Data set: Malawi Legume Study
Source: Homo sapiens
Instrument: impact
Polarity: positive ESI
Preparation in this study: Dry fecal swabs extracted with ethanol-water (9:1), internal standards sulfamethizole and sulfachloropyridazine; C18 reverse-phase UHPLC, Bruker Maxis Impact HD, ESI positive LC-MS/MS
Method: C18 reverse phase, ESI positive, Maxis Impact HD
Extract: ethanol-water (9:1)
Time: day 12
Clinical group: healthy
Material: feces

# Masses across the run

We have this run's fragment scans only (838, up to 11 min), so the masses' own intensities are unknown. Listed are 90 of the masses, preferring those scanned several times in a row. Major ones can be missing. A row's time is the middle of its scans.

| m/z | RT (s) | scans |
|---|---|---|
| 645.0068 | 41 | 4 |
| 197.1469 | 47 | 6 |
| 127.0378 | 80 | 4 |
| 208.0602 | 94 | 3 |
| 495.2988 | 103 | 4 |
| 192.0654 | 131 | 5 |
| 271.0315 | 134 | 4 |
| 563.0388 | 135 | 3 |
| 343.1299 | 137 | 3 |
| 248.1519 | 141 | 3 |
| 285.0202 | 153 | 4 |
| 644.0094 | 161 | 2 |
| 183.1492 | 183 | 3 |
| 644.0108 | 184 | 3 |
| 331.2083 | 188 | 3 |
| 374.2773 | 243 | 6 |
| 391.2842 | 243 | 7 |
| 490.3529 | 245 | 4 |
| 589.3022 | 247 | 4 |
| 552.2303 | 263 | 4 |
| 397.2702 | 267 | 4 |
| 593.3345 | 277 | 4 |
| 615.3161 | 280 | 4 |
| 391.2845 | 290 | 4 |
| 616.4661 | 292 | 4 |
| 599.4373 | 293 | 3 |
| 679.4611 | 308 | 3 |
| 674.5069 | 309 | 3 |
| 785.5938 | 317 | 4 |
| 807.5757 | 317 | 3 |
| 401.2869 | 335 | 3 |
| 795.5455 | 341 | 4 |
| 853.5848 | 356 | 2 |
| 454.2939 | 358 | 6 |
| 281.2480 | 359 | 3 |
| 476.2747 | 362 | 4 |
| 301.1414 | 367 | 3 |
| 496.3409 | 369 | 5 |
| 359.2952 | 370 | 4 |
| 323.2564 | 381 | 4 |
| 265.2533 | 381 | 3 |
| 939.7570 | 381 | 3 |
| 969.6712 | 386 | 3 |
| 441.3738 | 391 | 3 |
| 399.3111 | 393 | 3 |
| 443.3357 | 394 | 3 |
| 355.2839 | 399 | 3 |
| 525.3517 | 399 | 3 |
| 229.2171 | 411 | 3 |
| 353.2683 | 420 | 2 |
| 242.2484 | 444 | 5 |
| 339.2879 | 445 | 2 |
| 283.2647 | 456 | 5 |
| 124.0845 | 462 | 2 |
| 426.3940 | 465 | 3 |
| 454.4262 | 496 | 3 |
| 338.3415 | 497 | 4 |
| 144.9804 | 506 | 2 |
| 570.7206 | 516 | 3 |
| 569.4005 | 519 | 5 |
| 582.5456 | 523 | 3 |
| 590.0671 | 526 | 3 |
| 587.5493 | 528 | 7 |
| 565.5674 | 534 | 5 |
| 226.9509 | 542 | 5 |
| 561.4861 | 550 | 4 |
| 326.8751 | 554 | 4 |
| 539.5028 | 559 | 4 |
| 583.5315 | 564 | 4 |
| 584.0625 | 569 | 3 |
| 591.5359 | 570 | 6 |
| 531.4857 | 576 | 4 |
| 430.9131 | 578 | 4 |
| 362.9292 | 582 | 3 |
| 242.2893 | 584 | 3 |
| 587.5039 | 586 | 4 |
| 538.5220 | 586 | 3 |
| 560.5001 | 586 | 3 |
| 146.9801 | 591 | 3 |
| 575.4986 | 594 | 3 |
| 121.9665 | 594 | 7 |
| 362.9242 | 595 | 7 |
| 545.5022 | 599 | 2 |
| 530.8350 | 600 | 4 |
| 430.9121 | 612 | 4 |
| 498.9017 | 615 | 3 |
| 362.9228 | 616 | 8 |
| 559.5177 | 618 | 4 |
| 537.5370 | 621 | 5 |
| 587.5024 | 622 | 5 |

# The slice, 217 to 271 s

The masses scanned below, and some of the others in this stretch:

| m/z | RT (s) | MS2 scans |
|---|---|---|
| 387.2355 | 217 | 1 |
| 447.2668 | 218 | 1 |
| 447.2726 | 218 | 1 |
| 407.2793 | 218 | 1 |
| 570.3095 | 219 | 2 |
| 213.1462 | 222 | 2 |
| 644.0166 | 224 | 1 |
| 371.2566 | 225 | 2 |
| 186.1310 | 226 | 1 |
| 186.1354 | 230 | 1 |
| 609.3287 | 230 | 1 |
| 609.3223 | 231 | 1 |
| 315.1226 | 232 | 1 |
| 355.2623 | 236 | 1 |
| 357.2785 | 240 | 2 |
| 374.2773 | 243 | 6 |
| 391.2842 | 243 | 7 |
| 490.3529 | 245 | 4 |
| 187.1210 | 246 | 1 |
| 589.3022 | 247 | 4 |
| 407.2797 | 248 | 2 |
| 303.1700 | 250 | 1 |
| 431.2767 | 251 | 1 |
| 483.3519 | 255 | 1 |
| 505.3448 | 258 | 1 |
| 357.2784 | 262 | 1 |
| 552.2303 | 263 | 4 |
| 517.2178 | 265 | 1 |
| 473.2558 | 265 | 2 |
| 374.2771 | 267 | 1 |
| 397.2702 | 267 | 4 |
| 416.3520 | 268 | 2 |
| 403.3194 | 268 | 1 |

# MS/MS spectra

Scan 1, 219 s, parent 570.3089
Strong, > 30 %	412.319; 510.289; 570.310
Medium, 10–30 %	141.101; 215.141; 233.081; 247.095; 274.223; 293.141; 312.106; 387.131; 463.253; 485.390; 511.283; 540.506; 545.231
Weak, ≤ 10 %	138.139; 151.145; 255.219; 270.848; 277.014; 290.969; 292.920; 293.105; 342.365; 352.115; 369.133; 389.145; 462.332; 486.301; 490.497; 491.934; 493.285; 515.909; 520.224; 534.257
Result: Losses from the precursor: C2H4O2 to 510.289. The ion is C29H48NO8S+. This scan alone may not settle the call.

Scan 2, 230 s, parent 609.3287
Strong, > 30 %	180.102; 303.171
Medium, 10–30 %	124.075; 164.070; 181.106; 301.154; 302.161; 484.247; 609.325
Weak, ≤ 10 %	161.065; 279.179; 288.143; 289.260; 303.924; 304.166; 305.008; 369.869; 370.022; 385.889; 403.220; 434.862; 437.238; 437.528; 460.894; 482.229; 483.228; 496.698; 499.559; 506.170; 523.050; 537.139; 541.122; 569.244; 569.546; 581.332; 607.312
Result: Assigned product ions: 303.171 C17H23N2O3+, 301.154 C17H21N2O3+, 180.102 C10H14NO2+. Ion formula probably C33H45N4O7+. Class: Tetrapyrroles and derivatives.

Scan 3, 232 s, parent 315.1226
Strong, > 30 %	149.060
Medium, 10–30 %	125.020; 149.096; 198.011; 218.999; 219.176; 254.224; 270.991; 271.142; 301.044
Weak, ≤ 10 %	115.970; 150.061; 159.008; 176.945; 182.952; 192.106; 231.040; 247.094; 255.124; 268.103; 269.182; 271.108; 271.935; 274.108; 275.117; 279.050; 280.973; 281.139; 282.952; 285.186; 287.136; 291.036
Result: Likely formula C18H18O5 ([M+H]+, ion C18H19O5+).

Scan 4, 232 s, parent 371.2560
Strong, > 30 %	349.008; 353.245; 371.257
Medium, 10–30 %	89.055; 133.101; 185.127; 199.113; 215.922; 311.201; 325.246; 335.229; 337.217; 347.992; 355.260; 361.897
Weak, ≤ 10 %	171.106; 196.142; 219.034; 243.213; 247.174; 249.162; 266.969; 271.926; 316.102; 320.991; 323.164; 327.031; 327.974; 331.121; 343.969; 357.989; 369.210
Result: Losses from the precursor: H2O to 353.245. The ion is C24H35O3+. This scan alone may not settle the call.

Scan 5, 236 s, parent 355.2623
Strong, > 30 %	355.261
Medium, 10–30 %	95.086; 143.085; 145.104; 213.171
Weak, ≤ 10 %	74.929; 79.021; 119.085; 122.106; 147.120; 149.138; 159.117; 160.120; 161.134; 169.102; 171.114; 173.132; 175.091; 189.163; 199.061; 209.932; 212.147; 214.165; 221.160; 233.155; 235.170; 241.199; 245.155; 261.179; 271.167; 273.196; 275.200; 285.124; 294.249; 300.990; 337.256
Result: Fragment formulas: 271.167 C18H23O2+, 173.132 C13H17+, 143.085 C11H11+, 95.086 C7H11+. Ion formula probably C24H35O2+. May be an in-source fragment.

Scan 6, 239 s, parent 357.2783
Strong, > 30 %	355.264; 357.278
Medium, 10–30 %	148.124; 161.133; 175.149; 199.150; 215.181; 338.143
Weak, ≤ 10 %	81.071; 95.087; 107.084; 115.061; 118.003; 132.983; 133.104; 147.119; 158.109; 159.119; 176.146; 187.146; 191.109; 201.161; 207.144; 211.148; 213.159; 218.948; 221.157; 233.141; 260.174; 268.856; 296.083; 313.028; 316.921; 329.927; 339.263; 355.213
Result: Ion formula probably C24H37O2+.

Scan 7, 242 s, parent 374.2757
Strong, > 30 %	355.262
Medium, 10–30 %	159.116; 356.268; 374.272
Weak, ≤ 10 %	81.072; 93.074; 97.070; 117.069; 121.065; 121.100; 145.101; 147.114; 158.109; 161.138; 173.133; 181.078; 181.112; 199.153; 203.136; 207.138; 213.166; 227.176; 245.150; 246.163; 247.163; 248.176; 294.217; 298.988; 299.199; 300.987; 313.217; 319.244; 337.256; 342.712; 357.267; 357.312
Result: Low-mass fragments fit 173.133 C13H17+, 145.101 C11H13+. No formula scored well. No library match.

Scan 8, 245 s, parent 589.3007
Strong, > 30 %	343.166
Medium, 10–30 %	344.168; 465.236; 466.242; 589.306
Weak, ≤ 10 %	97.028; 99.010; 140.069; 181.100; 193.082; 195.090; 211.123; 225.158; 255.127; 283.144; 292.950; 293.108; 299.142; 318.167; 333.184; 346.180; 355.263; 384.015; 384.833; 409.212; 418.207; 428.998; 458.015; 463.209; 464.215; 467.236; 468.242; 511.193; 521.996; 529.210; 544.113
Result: Peaks explained: 465.236 C27H33N2O5+, 464.215 C26H30N3O5+, 343.166 C19H23N2O4+, 211.123 C14H15N2+. Tentatively C=CC1=C(C)C(CC2=NC(=Cc3[nH]c(CC4NC(=O)C(C)=C4CC)c(C)c3CCC(=O)O)C(CCC(=O)O)=C2C)NC1=O (C33H40N4O6, [M+H]+).
Possible structures for C33H40N4O6 [M+H]+ (probability):
C=CC1=C(C)C(CC2=NC(=Cc3[nH]c(CC4NC(=O)C(C)=C4CC)c(C)c3CCC(=O)O)C(CCC(=O)O)=C2C)NC1=O: 0.50
other: 0.50

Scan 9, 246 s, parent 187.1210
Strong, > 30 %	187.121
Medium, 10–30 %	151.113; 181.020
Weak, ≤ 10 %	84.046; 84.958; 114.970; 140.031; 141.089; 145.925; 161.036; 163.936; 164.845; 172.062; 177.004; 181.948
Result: The ion is C10H16N2Na+. This ion alone may not settle the call.

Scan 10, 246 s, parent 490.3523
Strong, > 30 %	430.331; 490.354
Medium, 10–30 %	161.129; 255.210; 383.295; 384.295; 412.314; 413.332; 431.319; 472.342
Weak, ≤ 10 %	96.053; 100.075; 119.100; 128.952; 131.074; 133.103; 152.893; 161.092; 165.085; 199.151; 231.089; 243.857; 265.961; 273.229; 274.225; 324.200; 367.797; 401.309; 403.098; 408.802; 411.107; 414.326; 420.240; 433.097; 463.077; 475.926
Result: Losses from the precursor: H2O to 472.342, C2H4O2 to 430.331. Fragments: 472.342 C29H46NO4+, 431.319 C27H43O4+, 430.331 C27H44NO3+, 383.295 C26H39O2+, 255.210 C19H27+, 100.075 C5H10NO+. Ion formula probably C29H48NO5+.

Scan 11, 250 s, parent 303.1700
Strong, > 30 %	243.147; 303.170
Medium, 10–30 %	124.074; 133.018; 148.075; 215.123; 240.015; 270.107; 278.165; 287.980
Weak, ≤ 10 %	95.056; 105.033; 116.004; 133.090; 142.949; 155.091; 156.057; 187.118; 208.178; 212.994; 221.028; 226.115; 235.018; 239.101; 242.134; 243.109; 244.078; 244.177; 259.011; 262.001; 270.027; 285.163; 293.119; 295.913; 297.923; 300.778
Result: Losses from the precursor: C2H4O2 to 243.147. Ion formula probably C17H23N2O3+.

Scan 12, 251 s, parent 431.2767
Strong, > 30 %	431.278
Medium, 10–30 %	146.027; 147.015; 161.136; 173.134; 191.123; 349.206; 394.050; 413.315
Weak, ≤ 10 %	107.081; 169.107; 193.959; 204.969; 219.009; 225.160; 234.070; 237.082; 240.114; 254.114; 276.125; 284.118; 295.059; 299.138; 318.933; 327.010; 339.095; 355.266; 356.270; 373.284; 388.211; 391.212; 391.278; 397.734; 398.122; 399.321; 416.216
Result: Ion formula probably C26H39O5+. This scan alone may not settle the call.

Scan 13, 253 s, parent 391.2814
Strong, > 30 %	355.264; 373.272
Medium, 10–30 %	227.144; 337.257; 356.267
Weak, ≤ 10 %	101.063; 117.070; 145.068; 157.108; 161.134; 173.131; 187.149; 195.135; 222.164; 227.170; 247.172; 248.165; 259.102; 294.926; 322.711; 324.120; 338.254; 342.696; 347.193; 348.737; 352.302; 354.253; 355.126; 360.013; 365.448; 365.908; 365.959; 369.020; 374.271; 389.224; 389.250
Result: Losses from the precursor: H2O to 373.272. The ion is C24H39O4+. This scan alone may not settle the call.

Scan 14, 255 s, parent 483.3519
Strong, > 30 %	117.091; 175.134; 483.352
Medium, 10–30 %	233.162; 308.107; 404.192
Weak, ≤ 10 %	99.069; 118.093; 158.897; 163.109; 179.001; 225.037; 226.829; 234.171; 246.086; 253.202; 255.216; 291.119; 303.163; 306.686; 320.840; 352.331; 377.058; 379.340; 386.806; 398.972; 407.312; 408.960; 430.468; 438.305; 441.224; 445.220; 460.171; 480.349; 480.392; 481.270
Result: Tentatively PPG (8), CC(O)COC(C)COC(C)COC(C)COC(C)COC(C)COC(C)COC(C)CO (C24H50O9, [M+H]+).
Possible structures for C24H50O9 [M+H]+ (probability):
PPG (8), CC(O)COC(C)COC(C)COC(C)COC(C)COC(C)COC(C)COC(C)CO: 0.51
CC(O)COC(C)COC(C)COC(C)COCC(C)OCC(C)OCC(C)OCC(C)O: 0.04
other: 0.45

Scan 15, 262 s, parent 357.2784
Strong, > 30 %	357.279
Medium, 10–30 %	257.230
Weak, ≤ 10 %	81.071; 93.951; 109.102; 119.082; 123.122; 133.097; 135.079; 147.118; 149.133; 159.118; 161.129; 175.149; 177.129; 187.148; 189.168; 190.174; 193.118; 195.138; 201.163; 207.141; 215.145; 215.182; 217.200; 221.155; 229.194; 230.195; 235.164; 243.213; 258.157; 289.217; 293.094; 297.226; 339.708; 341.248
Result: Losses from the precursor: C5H8 to 289.217. The ion is C24H37O2+. May be an in-source fragment.

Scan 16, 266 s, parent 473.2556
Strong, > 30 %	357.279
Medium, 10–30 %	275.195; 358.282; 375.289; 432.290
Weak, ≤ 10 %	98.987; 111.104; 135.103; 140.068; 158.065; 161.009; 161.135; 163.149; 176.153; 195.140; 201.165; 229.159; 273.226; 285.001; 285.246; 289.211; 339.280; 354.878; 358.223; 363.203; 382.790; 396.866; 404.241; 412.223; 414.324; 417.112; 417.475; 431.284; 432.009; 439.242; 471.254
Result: Likely formula C24H40O7S ([M+H]+, ion C24H41O7S+).

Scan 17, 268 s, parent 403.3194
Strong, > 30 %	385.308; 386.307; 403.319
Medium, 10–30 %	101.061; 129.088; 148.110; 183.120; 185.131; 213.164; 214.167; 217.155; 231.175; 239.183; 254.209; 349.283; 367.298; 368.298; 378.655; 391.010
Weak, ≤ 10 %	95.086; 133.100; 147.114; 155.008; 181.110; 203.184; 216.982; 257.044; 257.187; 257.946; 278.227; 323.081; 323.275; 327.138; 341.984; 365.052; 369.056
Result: Losses from the precursor: H2O to 385.308, 2 H2O to 367.298. Fragment formulas: 385.308 C26H41O2+, 367.298 C26H39O+, 101.061 C5H9O2+. Ion formula probably C26H43O3+.

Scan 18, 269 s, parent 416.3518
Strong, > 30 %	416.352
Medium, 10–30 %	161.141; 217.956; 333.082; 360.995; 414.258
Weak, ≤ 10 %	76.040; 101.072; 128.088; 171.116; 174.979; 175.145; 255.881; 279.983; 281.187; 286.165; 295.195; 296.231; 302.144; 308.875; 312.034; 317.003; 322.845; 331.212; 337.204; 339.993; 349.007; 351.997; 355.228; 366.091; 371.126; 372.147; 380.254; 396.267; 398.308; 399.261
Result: Ion formula probably C27H46NO2+.

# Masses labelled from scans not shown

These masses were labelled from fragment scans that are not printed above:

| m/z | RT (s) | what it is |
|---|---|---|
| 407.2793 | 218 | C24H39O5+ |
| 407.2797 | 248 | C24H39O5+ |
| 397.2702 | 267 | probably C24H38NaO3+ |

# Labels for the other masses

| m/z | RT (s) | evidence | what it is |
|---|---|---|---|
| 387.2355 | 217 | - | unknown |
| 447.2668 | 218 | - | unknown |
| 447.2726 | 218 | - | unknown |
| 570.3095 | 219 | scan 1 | probably C29H48NO8S+ |
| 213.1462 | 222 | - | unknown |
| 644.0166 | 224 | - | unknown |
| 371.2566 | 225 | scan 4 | probably C24H35O3+ |
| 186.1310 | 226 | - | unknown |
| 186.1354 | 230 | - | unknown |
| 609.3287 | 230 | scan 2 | tentatively C33H45N4O7+ |
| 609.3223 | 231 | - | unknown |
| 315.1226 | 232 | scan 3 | probably C18H18O5 [M+H]+ |
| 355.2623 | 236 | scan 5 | tentatively C24H35O2+ |
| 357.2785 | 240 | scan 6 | tentatively C24H37O2+ |
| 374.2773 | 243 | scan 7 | unknown |
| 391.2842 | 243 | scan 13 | probably C24H39O4+ |
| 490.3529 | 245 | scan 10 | tentatively C29H48NO5+ |
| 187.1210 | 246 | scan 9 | probably C10H16N2Na+ |
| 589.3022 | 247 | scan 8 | tentatively C=CC1=C(C)C(CC2=NC(=Cc3[nH]c(CC4NC(=O)C(C)=C4CC)c(C)c3CCC(=O)O)C(CCC(=O)O)=C2C)NC1=O, C33H40N4O6 [M+H]+ |
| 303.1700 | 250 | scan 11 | tentatively C17H23N2O3+ |
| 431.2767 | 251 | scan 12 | tentatively C26H39O5+ |
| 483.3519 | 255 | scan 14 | tentatively PPG (8), C24H50O9 [M+H]+, usually a lab contaminant |
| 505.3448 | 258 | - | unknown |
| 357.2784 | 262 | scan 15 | probably C24H37O2+ |
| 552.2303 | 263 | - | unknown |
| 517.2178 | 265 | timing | probably [M+2Na-H]+ of the molecule that gives 473.2558 (C24H40O7S) |
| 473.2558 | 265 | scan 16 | probably C24H40O7S [M+H]+ |
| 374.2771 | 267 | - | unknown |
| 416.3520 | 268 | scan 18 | tentatively C27H46NO2+ |
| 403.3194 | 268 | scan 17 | tentatively C26H43O3+ |

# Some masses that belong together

- At 265 s, 2 masses probably come from one molecule, C24H40O7S: 473.2558 [M+H]+ and 517.2178 [M+2Na-H]+.